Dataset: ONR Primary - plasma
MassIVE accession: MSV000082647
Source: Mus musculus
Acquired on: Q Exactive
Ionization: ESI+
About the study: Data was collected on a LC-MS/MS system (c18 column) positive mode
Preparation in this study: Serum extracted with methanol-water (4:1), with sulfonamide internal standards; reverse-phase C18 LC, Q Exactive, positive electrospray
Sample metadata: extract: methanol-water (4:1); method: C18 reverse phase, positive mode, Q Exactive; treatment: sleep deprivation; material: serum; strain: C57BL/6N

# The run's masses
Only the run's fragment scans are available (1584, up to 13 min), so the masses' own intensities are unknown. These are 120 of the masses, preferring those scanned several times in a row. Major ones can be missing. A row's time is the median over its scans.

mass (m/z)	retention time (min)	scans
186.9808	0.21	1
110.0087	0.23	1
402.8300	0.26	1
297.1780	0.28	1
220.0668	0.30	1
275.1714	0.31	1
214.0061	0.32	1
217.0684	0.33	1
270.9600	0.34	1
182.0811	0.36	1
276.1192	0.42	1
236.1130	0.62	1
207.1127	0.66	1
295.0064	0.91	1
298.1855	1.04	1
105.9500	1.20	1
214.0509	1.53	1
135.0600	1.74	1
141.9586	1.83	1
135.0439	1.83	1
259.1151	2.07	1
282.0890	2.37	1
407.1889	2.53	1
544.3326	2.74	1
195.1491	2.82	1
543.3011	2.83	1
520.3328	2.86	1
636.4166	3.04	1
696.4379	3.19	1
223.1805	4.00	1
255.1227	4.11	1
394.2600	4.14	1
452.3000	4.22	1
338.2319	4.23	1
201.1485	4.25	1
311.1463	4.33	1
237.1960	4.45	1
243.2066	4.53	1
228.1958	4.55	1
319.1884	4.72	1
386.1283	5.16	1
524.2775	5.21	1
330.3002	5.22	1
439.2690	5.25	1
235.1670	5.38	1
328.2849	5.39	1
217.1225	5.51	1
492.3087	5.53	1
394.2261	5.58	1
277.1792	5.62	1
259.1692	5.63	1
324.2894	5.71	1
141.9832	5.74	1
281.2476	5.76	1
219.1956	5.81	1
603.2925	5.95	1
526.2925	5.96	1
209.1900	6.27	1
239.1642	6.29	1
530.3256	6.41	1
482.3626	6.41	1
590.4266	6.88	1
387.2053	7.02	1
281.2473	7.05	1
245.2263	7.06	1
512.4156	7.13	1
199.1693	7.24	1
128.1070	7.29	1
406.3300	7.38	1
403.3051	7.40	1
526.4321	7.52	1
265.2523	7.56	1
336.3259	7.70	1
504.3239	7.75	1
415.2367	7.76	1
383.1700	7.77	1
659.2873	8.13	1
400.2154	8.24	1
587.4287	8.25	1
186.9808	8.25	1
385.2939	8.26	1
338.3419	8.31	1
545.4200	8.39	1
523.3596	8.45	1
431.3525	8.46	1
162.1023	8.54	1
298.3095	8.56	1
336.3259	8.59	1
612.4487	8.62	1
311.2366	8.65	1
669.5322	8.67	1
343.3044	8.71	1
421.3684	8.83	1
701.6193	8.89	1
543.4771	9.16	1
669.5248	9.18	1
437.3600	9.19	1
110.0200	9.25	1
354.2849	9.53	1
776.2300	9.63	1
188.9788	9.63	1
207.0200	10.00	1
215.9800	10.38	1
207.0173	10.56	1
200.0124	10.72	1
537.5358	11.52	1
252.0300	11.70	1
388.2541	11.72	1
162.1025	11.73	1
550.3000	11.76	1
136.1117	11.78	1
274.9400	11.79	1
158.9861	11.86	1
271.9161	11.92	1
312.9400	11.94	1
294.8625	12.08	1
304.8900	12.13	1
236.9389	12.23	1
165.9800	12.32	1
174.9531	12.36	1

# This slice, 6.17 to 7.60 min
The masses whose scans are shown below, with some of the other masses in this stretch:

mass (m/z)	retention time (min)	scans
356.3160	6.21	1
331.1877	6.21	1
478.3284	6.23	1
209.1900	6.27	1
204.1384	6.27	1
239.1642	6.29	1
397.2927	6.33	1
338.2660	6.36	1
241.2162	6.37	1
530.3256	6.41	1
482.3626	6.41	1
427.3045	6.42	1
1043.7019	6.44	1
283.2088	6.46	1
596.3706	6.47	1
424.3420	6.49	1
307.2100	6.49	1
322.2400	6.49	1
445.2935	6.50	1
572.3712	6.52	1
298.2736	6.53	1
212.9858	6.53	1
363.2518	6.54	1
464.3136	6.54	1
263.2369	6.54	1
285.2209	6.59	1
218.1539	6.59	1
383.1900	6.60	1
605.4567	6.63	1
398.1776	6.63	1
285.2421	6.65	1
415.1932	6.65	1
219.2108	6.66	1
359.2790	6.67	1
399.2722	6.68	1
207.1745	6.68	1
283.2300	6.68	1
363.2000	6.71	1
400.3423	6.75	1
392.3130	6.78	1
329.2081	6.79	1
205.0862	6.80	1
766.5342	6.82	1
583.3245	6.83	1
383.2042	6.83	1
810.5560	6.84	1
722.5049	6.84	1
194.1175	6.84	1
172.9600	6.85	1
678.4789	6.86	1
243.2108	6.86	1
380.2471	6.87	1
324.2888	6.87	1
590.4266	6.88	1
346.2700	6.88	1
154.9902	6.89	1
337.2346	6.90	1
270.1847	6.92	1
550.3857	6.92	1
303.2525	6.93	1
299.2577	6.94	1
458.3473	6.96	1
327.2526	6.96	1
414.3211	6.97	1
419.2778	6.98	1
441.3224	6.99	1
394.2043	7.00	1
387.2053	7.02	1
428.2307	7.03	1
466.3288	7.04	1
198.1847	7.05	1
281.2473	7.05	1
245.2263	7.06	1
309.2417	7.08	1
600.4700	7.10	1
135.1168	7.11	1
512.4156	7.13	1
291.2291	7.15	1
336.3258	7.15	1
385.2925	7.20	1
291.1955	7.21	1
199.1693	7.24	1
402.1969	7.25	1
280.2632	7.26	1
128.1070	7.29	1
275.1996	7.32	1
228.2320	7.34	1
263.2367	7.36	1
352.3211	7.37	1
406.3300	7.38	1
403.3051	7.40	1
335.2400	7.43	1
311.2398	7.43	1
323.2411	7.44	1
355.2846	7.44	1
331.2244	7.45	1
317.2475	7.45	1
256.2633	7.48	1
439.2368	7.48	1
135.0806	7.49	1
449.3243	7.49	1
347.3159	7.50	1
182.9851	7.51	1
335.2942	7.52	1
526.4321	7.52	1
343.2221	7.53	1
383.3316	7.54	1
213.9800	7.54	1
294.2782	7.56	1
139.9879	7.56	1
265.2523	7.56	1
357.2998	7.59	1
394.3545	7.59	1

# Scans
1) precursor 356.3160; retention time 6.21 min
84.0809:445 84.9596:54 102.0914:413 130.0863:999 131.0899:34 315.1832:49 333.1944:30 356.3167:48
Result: Ion C21H42NO3+, likely [M+H]+ of C21H41NO3; structure open.
Annotated peaks: m/z 84.0809 C5H10N+; m/z 102.0914 C5H12NO+; m/z 130.0863 C6H12NO2+; m/z 356.3167 C21H42NO3+ (precursor)

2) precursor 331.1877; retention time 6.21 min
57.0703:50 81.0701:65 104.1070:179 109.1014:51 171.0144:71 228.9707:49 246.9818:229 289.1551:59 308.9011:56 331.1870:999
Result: Ion formula C18H28NaO4+; adduct and structure open. This ion alone may not settle the call.

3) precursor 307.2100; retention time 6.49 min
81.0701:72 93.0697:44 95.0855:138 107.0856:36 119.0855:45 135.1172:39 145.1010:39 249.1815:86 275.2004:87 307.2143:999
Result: By mass alone: 145.1010 C11H13+, 135.1172 C10H15+, 119.0855 C9H11+, 107.0856 C8H11+, 95.0855 C7H11+, 93.0697 C7H9+, 81.0701 C6H9+.

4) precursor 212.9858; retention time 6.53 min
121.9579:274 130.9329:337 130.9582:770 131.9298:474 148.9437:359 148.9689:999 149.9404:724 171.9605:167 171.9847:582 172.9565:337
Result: Likely inorganic or metal-containing ion.

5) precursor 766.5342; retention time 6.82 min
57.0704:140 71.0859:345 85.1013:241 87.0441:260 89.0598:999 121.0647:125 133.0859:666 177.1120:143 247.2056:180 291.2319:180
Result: Tentatively CCCCCCCCCc1ccc(OCCOCCOCCOCCOCCOCCOCCOCCOCCOCCOCCOCCO)cc1 or a related isomer (C39H72O13, [M+NH4]+). Likely class: Phenol ethers.
Ranked candidates for C39H72O13 [M+NH4]+: 0.34 CCCCCCCCCc1ccc(OCCOCCOCCOCCOCCOCCOCCOCCOCCOCCOCCOCCO)cc1; 0.10 CCCCCCC(C)(C)c1ccc(OCCOCCOCCOCCOCCOCCOCCOCCOCCOCCOCCOCCO)cc1; 0.06 CCC(C)CCC(CC)c1ccc(OCCOCCOCCOCCOCCOCCOCCOCCOCCOCCOCCOCCO)cc1; 0.03 CCCCC(CCCC)c1ccc(OCCOCCOCCOCCOCCOCCOCCOCCOCCOCCOCCOCCO)cc1; 0.47 not listed
Annotated peaks: m/z 57.0704 C4H9+; m/z 71.0859 C5H11+; m/z 85.1013 C6H13+; m/z 87.0441 C4H7O2+; m/z 89.0598 C4H9O2+; m/z 121.0647 C8H9O+; m/z 133.0859 C6H13O3+; m/z 177.1120 C8H17O4+; m/z 247.2056 C17H27O+; m/z 291.2319 C19H31O2+

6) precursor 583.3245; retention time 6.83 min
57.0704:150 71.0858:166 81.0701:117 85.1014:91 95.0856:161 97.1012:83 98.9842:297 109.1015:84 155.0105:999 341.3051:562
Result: Probably LPI 18:0, C27H53O12P, as [M+H-H2O]+.
Annotated peaks: m/z 57.0704 C4H9+; m/z 71.0858 C5H11+; m/z 81.0701 C6H9+; m/z 85.1014 C6H13+; m/z 95.0856 C7H11+; m/z 97.1012 C7H13+; m/z 98.9842 H4O4P+; m/z 109.1015 C8H13+; m/z 155.0105 C3H8O5P+; m/z 341.3051 C21H41O3+

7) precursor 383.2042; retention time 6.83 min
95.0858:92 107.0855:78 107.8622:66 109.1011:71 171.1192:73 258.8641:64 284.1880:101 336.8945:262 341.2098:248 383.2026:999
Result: Ion formula probably C16H27N6O5+. This spectrum alone may not be enough to confirm it.

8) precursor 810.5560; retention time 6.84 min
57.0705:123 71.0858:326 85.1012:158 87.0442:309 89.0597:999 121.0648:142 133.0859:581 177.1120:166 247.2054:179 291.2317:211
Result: Tentatively CCCCCCCCCc1ccc(OCCOCCOCCOCCOCCOCCOCCOCCOCCOCCOCCOCCOCCO)cc1 or a related isomer (C41H76O14, [M+NH4]+).
Ranked candidates for C41H76O14 [M+NH4]+: 0.23 CCCCCCCCCc1ccc(OCCOCCOCCOCCOCCOCCOCCOCCOCCOCCOCCOCCOCCO)cc1; 0.05 CCCCCCC(C)(C)c1ccc(OCCOCCOCCOCCOCCOCCOCCOCCOCCOCCOCCOCCOCCO)cc1; 0.05 CCC(C)CCC(CC)c1ccc(OCCOCCOCCOCCOCCOCCOCCOCCOCCOCCOCCOCCOCCO)cc1; 0.03 CCCCCC(C)(CC)c1ccc(OCCOCCOCCOCCOCCOCCOCCOCCOCCOCCOCCOCCOCCO)cc1; 0.64 not listed
Annotated peaks: m/z 57.0705 C4H9+; m/z 71.0858 C5H11+; m/z 85.1012 C6H13+; m/z 87.0442 C4H7O2+; m/z 89.0597 C4H9O2+; m/z 121.0648 C8H9O+; m/z 133.0859 C6H13O3+; m/z 177.1120 C8H17O4+; m/z 247.2054 C17H27O+; m/z 291.2317 C19H31O2+

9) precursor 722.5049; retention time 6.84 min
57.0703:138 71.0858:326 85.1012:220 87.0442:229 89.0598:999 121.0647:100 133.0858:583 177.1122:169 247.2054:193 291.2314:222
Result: Tentatively CCCCCCCCCc1ccc(OCCOCCOCCOCCOCCOCCOCCOCCOCCOCCOCCO)cc1 or a related isomer (C37H68O12, [M+NH4]+).
Ranked candidates for C37H68O12 [M+NH4]+: 0.37 CCCCCCCCCc1ccc(OCCOCCOCCOCCOCCOCCOCCOCCOCCOCCOCCO)cc1; 0.11 CCCCCCC(C)(C)c1ccc(OCCOCCOCCOCCOCCOCCOCCOCCOCCOCCOCCO)cc1; 0.06 CCC(C)CCC(CC)c1ccc(OCCOCCOCCOCCOCCOCCOCCOCCOCCOCCOCCO)cc1; 0.46 not listed
Annotated peaks: m/z 57.0703 C4H9+; m/z 71.0858 C5H11+; m/z 85.1012 C6H13+; m/z 87.0442 C4H7O2+; m/z 89.0598 C4H9O2+; m/z 121.0647 C8H9O+; m/z 133.0858 C6H13O3+; m/z 177.1122 C8H17O4+; m/z 247.2054 C17H27O+; m/z 291.2314 C19H31O2+

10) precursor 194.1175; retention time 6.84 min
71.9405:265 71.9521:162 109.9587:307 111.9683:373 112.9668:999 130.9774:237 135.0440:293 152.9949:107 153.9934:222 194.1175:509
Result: Ion formula C11H16NO2+; adduct and structure open. This scan alone may not settle the call. Some main peaks are unassigned, so the spectrum may be mixed.

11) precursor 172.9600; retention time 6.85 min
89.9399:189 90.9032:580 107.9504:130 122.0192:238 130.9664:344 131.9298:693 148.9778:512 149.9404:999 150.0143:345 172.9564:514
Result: Likely inorganic or metal-containing ion.

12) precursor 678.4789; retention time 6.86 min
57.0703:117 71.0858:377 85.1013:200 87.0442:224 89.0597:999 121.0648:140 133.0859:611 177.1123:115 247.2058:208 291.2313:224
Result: Tentatively CCCCCCCCCc1ccc(OCCOCCOCCOCCOCCOCCOCCOCCOCCOCCO)cc1 or a related isomer (C35H64O11, [M+NH4]+).
Ranked candidates for C35H64O11 [M+NH4]+: 0.18 CCCCCCCCCc1ccc(OCCOCCOCCOCCOCCOCCOCCOCCOCCOCCO)cc1; 0.14 CCCCCCC(C)(C)c1ccc(OCCOCCOCCOCCOCCOCCOCCOCCOCCOCCO)cc1; 0.06 CC(C)CC(C)CC(C)c1ccc(OCCOCCOCCOCCOCCOCCOCCOCCOCCOCCO)cc1; 0.62 not listed
Annotated peaks: m/z 57.0703 C4H9+; m/z 71.0858 C5H11+; m/z 85.1013 C6H13+; m/z 87.0442 C4H7O2+; m/z 89.0597 C4H9O2+; m/z 121.0648 C8H9O+; m/z 133.0859 C6H13O3+; m/z 177.1123 C8H17O4+; m/z 247.2058 C17H27O+; m/z 291.2313 C19H31O2+

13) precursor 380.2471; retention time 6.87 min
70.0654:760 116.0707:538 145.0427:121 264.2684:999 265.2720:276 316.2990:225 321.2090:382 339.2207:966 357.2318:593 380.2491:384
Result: By mass alone: 116.0707 C5H10NO2+, 70.0654 C4H8N+. Often a marker: 70.0654 (proline immonium); isomers are possible. Candidate ion formulas, none certain: C18H38NO5S+, score 0.19.

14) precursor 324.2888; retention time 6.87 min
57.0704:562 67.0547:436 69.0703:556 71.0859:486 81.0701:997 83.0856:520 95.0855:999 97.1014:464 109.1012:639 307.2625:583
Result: Ion C20H38NO2+, likely [M+NH4]+ of C20H34O2; structure open.
Annotated peaks: m/z 57.0704 C4H9+; m/z 67.0547 C5H7+; m/z 69.0703 C5H9+; m/z 71.0859 C5H11+; m/z 81.0701 C6H9+; m/z 83.0856 C6H11+; m/z 95.0855 C7H11+; m/z 97.1014 C7H13+; m/z 109.1012 C8H13+; m/z 307.2625 C20H35O2+ (loss of NH3)

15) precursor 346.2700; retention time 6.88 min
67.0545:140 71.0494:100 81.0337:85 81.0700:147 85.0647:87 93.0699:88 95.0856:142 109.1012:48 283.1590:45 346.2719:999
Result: Ion formula probably C20H37NNaO2+. This ion alone may not settle the call.
Annotated peaks: m/z 67.0545 C5H7+; m/z 71.0494 C4H7O+; m/z 81.0337 C5H5O+; m/z 81.0700 C6H9+; m/z 85.0647 C5H9O+; m/z 93.0699 C7H9+; m/z 95.0856 C7H11+; m/z 109.1012 C8H13+; m/z 346.2719 C20H37NNaO2+ (precursor)

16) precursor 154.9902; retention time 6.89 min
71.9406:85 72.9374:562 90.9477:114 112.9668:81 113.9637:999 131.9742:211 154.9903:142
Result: Likely inorganic or metal-containing ion.

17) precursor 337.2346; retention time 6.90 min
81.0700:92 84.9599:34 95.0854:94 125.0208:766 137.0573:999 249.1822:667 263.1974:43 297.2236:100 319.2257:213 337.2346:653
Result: Ion C18H34NaO4+, likely [M+Na]+ of C18H34O4; structure open. This scan alone may not settle the call.
Annotated peaks: m/z 81.0700 C6H9+; m/z 95.0854 C7H11+; m/z 125.0208 C4H6NaO3+; m/z 137.0573 C6H10NaO2+; m/z 249.1822 C14H26NaO2+ (loss of C4H8O2); m/z 263.1974 C15H28NaO2+ (loss of C3H6O2); m/z 319.2257 C18H32NaO3+ (loss of H2O); m/z 337.2346 C18H34NaO4+ (precursor)

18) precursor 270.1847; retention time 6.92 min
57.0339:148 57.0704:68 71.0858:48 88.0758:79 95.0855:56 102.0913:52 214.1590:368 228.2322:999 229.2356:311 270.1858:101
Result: Ion formula C18H24NO+; adduct and structure open. This scan alone may not settle the call. Some main peaks are unassigned, so the spectrum may be mixed.

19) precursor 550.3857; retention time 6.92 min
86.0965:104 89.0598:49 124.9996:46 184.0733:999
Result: [M+H]+ of LPC 20:1, C28H56NO7P.
Annotated peaks: m/z 86.0965 C5H12N+; m/z 124.9996 C2H6O4P+; m/z 184.0733 C5H15NO4P+

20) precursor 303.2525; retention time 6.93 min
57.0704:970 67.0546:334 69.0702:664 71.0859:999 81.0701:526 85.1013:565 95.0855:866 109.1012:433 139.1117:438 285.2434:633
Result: Ion C17H35O4+, likely [M+H]+ of C17H34O4; structure open. Likely class: Glycerolipids.
Annotated peaks: m/z 57.0704 C4H9+; m/z 67.0546 C5H7+; m/z 69.0702 C5H9+; m/z 71.0859 C5H11+; m/z 81.0701 C6H9+; m/z 85.1013 C6H13+; m/z 95.0855 C7H11+; m/z 109.1012 C8H13+; m/z 139.1117 C9H15O+; m/z 285.2434 C17H33O3+ (loss of H2O)

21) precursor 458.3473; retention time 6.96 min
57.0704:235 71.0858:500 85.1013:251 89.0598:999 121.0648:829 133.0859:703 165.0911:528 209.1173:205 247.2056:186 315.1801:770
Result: Ion formula C25H48NO6+; adduct and structure open. Likely class: Benzene and substituted derivatives.
Annotated peaks: m/z 57.0704 C4H9+; m/z 71.0858 C5H11+; m/z 85.1013 C6H13+; m/z 121.0648 C8H9O+; m/z 165.0911 C10H13O2+; m/z 209.1173 C12H17O3+; m/z 247.2056 C17H27O+; m/z 315.1801 C16H27O6+

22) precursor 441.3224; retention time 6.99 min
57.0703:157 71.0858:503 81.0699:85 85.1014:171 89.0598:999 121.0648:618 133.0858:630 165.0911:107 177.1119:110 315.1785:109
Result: Tentatively CCCCCCCCCc1ccc(OCCOCCOCCOCCOCCO)cc1 or a related isomer (C25H44O6, [M+H]+).
Ranked candidates for C25H44O6 [M+H]+: 0.28 CCCCCCCCCc1ccc(OCCOCCOCCOCCOCCO)cc1; 0.14 CCCCCCC(C)(C)c1ccc(OCCOCCOCCOCCOCCO)cc1; 0.58 not listed
Annotated peaks: m/z 57.0703 C4H9+; m/z 71.0858 C5H11+; m/z 81.0699 C6H9+; m/z 85.1014 C6H13+; m/z 121.0648 C8H9O+; m/z 165.0911 C10H13O2+

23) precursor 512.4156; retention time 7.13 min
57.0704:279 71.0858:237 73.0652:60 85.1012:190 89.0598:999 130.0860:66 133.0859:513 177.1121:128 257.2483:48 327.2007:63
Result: Ion formula C26H58NO8+; adduct and structure open.
Annotated peaks: m/z 57.0704 C4H9+; m/z 71.0858 C5H11+; m/z 73.0652 C4H9O+; m/z 85.1012 C6H13+; m/z 89.0598 C4H9O2+; m/z 133.0859 C6H13O3+; m/z 177.1121 C8H17O4+; m/z 257.2483 C16H33O2+; m/z 327.2007 C14H31O8+

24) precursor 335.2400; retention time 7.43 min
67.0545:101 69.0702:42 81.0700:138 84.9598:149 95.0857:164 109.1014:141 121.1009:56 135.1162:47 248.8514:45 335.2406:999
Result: By mass alone: 135.1162 C10H15+, 121.1009 C9H13+, 109.1014 C8H13+, 95.0857 C7H11+, 81.0700 C6H9+, 69.0702 C5H9+, 67.0545 C5H7+.

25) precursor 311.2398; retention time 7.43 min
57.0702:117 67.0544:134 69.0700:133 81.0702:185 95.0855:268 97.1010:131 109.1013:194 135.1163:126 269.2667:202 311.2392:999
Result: By mass alone: 135.1163 C10H15+, 109.1013 C8H13+, 97.1010 C7H13+, 95.0855 C7H11+, 81.0702 C6H9+, 69.0700 C5H9+, 67.0544 C5H7+, 57.0702 C4H9+.

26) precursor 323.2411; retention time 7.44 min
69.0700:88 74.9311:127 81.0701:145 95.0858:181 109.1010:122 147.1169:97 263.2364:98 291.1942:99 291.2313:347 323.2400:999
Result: By mass alone: 147.1169 C11H15+, 109.1010 C8H13+, 95.0858 C7H11+, 81.0701 C6H9+, 69.0700 C5H9+.

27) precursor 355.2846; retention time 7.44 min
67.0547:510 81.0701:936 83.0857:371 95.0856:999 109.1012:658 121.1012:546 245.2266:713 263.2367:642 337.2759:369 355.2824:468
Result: Ion C21H39O4+, likely [M+H]+ of C21H38O4; structure open.
Annotated peaks: m/z 67.0547 C5H7+; m/z 81.0701 C6H9+; m/z 83.0857 C6H11+; m/z 95.0856 C7H11+; m/z 109.1012 C8H13+; m/z 121.1012 C9H13+; m/z 245.2266 C18H29+; m/z 263.2367 C18H31O+ (loss of C3H8O3); m/z 355.2824 C21H39O4+ (precursor)

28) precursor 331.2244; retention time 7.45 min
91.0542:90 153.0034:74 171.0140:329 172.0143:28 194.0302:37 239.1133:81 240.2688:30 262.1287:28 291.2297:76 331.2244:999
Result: Ion formula probably C19H32NaO3+. This ion alone may not settle the call.

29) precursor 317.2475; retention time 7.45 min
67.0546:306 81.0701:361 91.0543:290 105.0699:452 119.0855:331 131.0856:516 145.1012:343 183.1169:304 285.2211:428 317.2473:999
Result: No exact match. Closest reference: FA 20:4;O ([M+H-H2O]+ 303.2319), shifted by +14.0157 (+CH2). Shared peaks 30, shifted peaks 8. Ion formula C21H33O2+. Reads as one more CH2 (methylated form or homolog). Treat the relationship as a lead only.
Annotated peaks: m/z 67.0546 C5H7+; m/z 81.0701 C6H9+; m/z 91.0543 C7H7+; m/z 105.0699 C8H9+; m/z 119.0855 C9H11+; m/z 131.0856 C10H11+; m/z 145.1012 C11H13+; m/z 285.2211 C20H29O+ (loss of CH4O); m/z 317.2473 C21H33O2+ (precursor)

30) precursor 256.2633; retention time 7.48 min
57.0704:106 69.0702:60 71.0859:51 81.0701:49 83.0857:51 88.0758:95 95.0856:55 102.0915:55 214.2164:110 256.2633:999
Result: Tentatively amylamine-C11:0, CCCCCCCCCCC(=O)NCCCCC or a related isomer (C16H33NO, [M+H]+). Likely class: Fatty Acyls.
Annotated peaks: m/z 57.0704 C4H9+; m/z 69.0702 C5H9+; m/z 71.0859 C5H11+; m/z 81.0701 C6H9+; m/z 83.0857 C6H11+; m/z 88.0758 C4H10NO+; m/z 95.0856 C7H11+; m/z 102.0915 C5H12NO+; m/z 214.2164 C13H28NO+ (loss of C3H6); m/z 256.2633 C16H34NO+ (precursor)

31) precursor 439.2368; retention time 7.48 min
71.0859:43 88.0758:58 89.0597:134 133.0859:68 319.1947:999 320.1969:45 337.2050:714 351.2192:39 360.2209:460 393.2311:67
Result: By mass alone: 133.0859 C6H13O3+, 89.0597 C4H9O2+, 88.0758 C4H10NO+. Candidate ion formulas, none certain: C21H35N4O4S+, score 0.35.

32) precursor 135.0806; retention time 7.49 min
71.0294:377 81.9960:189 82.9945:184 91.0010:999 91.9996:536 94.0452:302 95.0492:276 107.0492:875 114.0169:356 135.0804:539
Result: Ion formula C9H11O+; adduct and structure open. Some main peaks are unassigned, so the spectrum may be mixed.

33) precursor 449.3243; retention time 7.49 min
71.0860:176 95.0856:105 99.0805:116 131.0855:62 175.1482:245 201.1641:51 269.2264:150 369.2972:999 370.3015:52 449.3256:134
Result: Ion formula probably C27H45O5+. This scan alone may not settle the call.

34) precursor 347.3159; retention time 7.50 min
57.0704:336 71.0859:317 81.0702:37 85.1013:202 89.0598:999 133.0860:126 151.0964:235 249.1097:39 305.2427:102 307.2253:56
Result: Tentatively 2-[2-(2-tetradecoxyethoxy)ethoxy]ethanol, CCCCCCCCCCCCCCOCCOCCOCCO or a related isomer (C20H42O4, [M+H]+). Likely class: Organooxygen compounds.
Ranked candidates for C20H42O4 [M+H]+: 0.41 2-[2-(2-tetradecoxyethoxy)ethoxy]ethanol, CCCCCCCCCCCCCCOCCOCCOCCO; 0.59 not listed
Annotated peaks: m/z 57.0704 C4H9+; m/z 71.0859 C5H11+; m/z 85.1013 C6H13+; m/z 151.0964 C6H15O4+

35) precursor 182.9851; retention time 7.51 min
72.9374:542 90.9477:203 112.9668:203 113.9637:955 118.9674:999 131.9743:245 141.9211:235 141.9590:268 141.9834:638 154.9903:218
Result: Likely inorganic or metal-containing ion.

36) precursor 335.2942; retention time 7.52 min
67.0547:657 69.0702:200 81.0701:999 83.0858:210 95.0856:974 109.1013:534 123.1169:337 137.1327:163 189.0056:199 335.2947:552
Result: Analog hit: FA 20:2;O | [M+H-H2O]+ | delta +28.0313 | +C2H4. 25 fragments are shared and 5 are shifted. Ion formula C22H39O2+. Most simply C2H4 more (chain two carbons longer, or two methyls), position undetermined. The scaffold is a hypothesis.
Annotated peaks: m/z 67.0547 C5H7+; m/z 69.0702 C5H9+; m/z 81.0701 C6H9+; m/z 83.0858 C6H11+; m/z 95.0856 C7H11+; m/z 109.1013 C8H13+; m/z 123.1169 C9H15+; m/z 137.1327 C10H17+; m/z 335.2947 C22H39O2+ (precursor)

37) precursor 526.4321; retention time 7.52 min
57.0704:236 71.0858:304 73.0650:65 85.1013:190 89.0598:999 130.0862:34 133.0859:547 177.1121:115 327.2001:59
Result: Tentatively CCCCCCCCCCCCCOCCOCCOCCOCCOCCOCCOCCO or a related isomer (C27H56O8, [M+NH4]+).
Annotated peaks: m/z 57.0704 C4H9+; m/z 71.0858 C5H11+; m/z 73.0650 C4H9O+; m/z 85.1013 C6H13+; m/z 327.2001 C14H31O8+

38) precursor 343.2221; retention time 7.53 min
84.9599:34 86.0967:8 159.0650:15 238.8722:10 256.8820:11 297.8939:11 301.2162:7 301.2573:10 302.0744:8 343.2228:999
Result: By mass alone: 86.0967 C5H12N+. Often a marker: 86.0967 (leucine or isoleucine immonium); isomers are possible.

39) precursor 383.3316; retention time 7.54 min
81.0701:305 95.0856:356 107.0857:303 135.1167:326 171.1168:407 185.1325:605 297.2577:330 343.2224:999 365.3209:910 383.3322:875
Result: Ion formula probably C27H43O+. Likely class: Steroids and steroid derivatives.
Ranked candidates: 0.20 CC(C)CCCC(C)C1CC=C2C3=C(CCC21C)C1(C)CCC(O)CC1=CC3 as [M+H]+; 0.06 25-Dehydrovitamin D3, C=C(C)CCCC(C)C1CCC2C(=CC=C3CC(O)CCC3=C)CCCC21C as [M+H]+; 0.05 alfacalcidol, C=C1C(=CC=C2CCCC3(C)C2CCC3C(C)CCCC(C)C)CC(O)CC1O as [M+H-H2O]+; 0.69 not listed
Annotated peaks: m/z 81.0701 C6H9+; m/z 95.0856 C7H11+; m/z 107.0857 C8H11+; m/z 135.1167 C10H15+; m/z 171.1168 C13H15+; m/z 185.1325 C14H17+; m/z 297.2577 C22H33+ (loss of C5H10O); m/z 365.3209 C27H41+ (loss of H2O); m/z 383.3322 C27H43O+ (precursor)

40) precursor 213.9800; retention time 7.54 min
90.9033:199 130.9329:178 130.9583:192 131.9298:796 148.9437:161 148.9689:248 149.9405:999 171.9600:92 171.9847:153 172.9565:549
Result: Likely inorganic or metal-containing ion.

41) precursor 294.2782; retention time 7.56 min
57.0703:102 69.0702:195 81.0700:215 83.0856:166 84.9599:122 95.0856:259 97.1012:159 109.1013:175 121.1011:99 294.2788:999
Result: Ion formula probably C19H36NO+. This ion alone may not settle the call.
Annotated peaks: m/z 57.0703 C4H9+; m/z 69.0702 C5H9+; m/z 81.0700 C6H9+; m/z 83.0856 C6H11+; m/z 95.0856 C7H11+; m/z 97.1012 C7H13+; m/z 109.1013 C8H13+; m/z 121.1011 C9H13+; m/z 294.2788 C19H36NO+ (precursor)

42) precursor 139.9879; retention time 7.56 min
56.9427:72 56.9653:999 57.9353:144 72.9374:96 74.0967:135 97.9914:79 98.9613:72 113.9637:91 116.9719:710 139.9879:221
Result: Likely inorganic or metal-containing ion.

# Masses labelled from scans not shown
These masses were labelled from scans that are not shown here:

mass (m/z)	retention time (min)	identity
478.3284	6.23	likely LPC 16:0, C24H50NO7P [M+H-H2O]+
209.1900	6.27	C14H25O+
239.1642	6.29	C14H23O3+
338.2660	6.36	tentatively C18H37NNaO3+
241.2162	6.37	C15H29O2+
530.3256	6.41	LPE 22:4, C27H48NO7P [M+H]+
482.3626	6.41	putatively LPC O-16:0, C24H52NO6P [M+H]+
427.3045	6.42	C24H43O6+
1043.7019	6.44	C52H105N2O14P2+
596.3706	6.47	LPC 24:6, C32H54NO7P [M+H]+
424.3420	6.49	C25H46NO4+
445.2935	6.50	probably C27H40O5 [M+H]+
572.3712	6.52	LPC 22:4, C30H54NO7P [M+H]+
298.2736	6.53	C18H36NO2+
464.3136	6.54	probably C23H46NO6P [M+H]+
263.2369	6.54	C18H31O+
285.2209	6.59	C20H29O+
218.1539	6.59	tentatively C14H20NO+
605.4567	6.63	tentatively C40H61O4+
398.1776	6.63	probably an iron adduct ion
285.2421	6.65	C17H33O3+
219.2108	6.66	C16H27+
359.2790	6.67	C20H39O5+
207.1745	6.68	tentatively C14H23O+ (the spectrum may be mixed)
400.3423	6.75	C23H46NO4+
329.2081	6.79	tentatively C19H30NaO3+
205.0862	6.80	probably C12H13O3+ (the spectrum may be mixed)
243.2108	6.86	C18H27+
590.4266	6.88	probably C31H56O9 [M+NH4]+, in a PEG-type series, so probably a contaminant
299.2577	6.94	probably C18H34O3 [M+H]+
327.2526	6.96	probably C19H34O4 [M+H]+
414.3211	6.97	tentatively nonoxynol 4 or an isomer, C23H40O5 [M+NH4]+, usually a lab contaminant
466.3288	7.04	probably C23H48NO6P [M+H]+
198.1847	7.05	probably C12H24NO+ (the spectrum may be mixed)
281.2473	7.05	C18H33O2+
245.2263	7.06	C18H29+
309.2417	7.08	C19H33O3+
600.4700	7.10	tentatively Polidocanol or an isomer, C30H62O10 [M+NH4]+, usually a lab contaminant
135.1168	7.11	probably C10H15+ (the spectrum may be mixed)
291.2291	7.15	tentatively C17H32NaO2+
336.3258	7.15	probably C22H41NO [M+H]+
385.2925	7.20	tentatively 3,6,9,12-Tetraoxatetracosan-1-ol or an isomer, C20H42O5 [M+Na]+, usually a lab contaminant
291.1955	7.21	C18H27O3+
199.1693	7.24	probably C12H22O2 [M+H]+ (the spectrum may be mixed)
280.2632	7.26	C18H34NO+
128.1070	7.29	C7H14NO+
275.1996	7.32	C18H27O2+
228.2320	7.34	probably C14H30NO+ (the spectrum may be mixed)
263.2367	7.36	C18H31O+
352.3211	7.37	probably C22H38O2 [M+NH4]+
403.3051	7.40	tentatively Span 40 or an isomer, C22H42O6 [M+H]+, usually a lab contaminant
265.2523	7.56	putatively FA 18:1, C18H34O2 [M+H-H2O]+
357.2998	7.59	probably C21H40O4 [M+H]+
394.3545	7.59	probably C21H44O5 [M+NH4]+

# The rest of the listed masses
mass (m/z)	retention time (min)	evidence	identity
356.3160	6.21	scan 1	probably C21H41NO3 [M+H]+
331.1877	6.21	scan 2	probably C18H28NaO4+
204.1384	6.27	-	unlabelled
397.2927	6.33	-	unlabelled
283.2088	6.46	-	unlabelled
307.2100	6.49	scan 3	unlabelled
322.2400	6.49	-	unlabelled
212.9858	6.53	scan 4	probably an inorganic or metal-containing ion
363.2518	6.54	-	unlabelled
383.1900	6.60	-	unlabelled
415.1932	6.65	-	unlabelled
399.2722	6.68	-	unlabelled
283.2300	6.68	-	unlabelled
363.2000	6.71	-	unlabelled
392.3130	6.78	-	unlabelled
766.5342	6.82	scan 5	tentatively CCCCCCCCCc1ccc(OCCOCCOCCOCCOCCOCCOCCOCCOCCOCCOCCOCCO)cc1 or an isomer, C39H72O13 [M+NH4]+, usually a lab contaminant
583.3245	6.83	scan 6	likely LPI 18:0, C27H53O12P [M+H-H2O]+
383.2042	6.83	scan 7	tentatively C16H27N6O5+
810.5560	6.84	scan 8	tentatively CCCCCCCCCc1ccc(OCCOCCOCCOCCOCCOCCOCCOCCOCCOCCOCCOCCOCCO)cc1 or an isomer, C41H76O14 [M+NH4]+, usually a lab contaminant
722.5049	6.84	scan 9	tentatively CCCCCCCCCc1ccc(OCCOCCOCCOCCOCCOCCOCCOCCOCCOCCOCCO)cc1 or an isomer, C37H68O12 [M+NH4]+, usually a lab contaminant
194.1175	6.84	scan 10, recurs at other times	probably C11H16NO2+ (the spectrum may be mixed) (perhaps background, or a peak's tail)
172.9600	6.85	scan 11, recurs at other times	probably an inorganic or metal-containing ion (perhaps background, or a peak's tail)
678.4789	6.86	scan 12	tentatively CCCCCCCCCc1ccc(OCCOCCOCCOCCOCCOCCOCCOCCOCCOCCO)cc1 or an isomer, C35H64O11 [M+NH4]+, usually a lab contaminant
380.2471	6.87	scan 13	unlabelled
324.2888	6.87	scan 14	probably C20H34O2 [M+NH4]+
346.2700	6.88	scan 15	tentatively C20H37NNaO2+
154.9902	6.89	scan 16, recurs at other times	probably an inorganic or metal-containing ion (perhaps background, or a peak's tail)
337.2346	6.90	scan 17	probably C18H34O4 [M+Na]+
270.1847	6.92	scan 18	probably C18H24NO+ (the spectrum may be mixed)
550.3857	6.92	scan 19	LPC 20:1, C28H56NO7P [M+H]+
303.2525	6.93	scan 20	probably C17H34O4 [M+H]+
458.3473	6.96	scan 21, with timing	probably [M+NH4]+ of the molecule that gives 441.3224 (tentatively CCCCCCCCCc1ccc(OCCOCCOCCOCCOCCO)cc1 or an isomer), usually a lab contaminant
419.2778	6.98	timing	probably [M+Na]+ of the molecule that gives 414.3211 (tentatively nonoxynol 4 or an isomer), usually a lab contaminant
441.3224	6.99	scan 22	tentatively CCCCCCCCCc1ccc(OCCOCCOCCOCCOCCO)cc1 or an isomer, C25H44O6 [M+H]+, usually a lab contaminant
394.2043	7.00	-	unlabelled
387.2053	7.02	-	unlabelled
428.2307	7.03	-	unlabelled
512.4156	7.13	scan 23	C26H58NO8+
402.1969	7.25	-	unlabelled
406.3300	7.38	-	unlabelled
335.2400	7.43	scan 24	unlabelled
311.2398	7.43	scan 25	unlabelled
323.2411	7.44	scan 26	unlabelled
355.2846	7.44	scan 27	probably C21H38O4 [M+H]+
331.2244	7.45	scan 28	tentatively C19H32NaO3+
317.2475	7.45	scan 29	C21H33O2+
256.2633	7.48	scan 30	tentatively amylamine-C11:0 or an isomer, C16H33NO [M+H]+
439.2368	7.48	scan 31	unlabelled
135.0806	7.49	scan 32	probably C9H11O+ (the spectrum may be mixed)
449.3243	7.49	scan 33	tentatively C27H45O5+
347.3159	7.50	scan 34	tentatively 2-[2-(2-tetradecoxyethoxy)ethoxy]ethanol or an isomer, C20H42O4 [M+H]+, usually a lab contaminant
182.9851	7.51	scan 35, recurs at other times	probably an inorganic or metal-containing ion (perhaps background, or a peak's tail)
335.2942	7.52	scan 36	C22H39O2+
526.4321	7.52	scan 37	tentatively CCCCCCCCCCCCCOCCOCCOCCOCCOCCOCCOCCO or an isomer, C27H56O8 [M+NH4]+, usually a lab contaminant
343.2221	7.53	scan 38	unlabelled
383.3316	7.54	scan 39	tentatively C27H43O+
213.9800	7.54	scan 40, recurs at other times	probably an inorganic or metal-containing ion (perhaps background, or a peak's tail)
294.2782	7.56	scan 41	tentatively C19H36NO+
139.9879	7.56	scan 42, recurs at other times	probably an inorganic or metal-containing ion (perhaps background, or a peak's tail)

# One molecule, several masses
- At 6.97 min, 2 masses probably come from one molecule, tentatively nonoxynol 4 or an isomer (C23H40O5), usually a lab contaminant: 414.3211 [M+NH4]+ and 419.2778 [M+Na]+.
- At 6.99 min, 2 masses probably come from one molecule, tentatively CCCCCCCCCc1ccc(OCCOCCOCCOCCOCCO)cc1 or an isomer (C25H44O6), usually a lab contaminant: 441.3224 [M+H]+ and 458.3473 [M+NH4]+.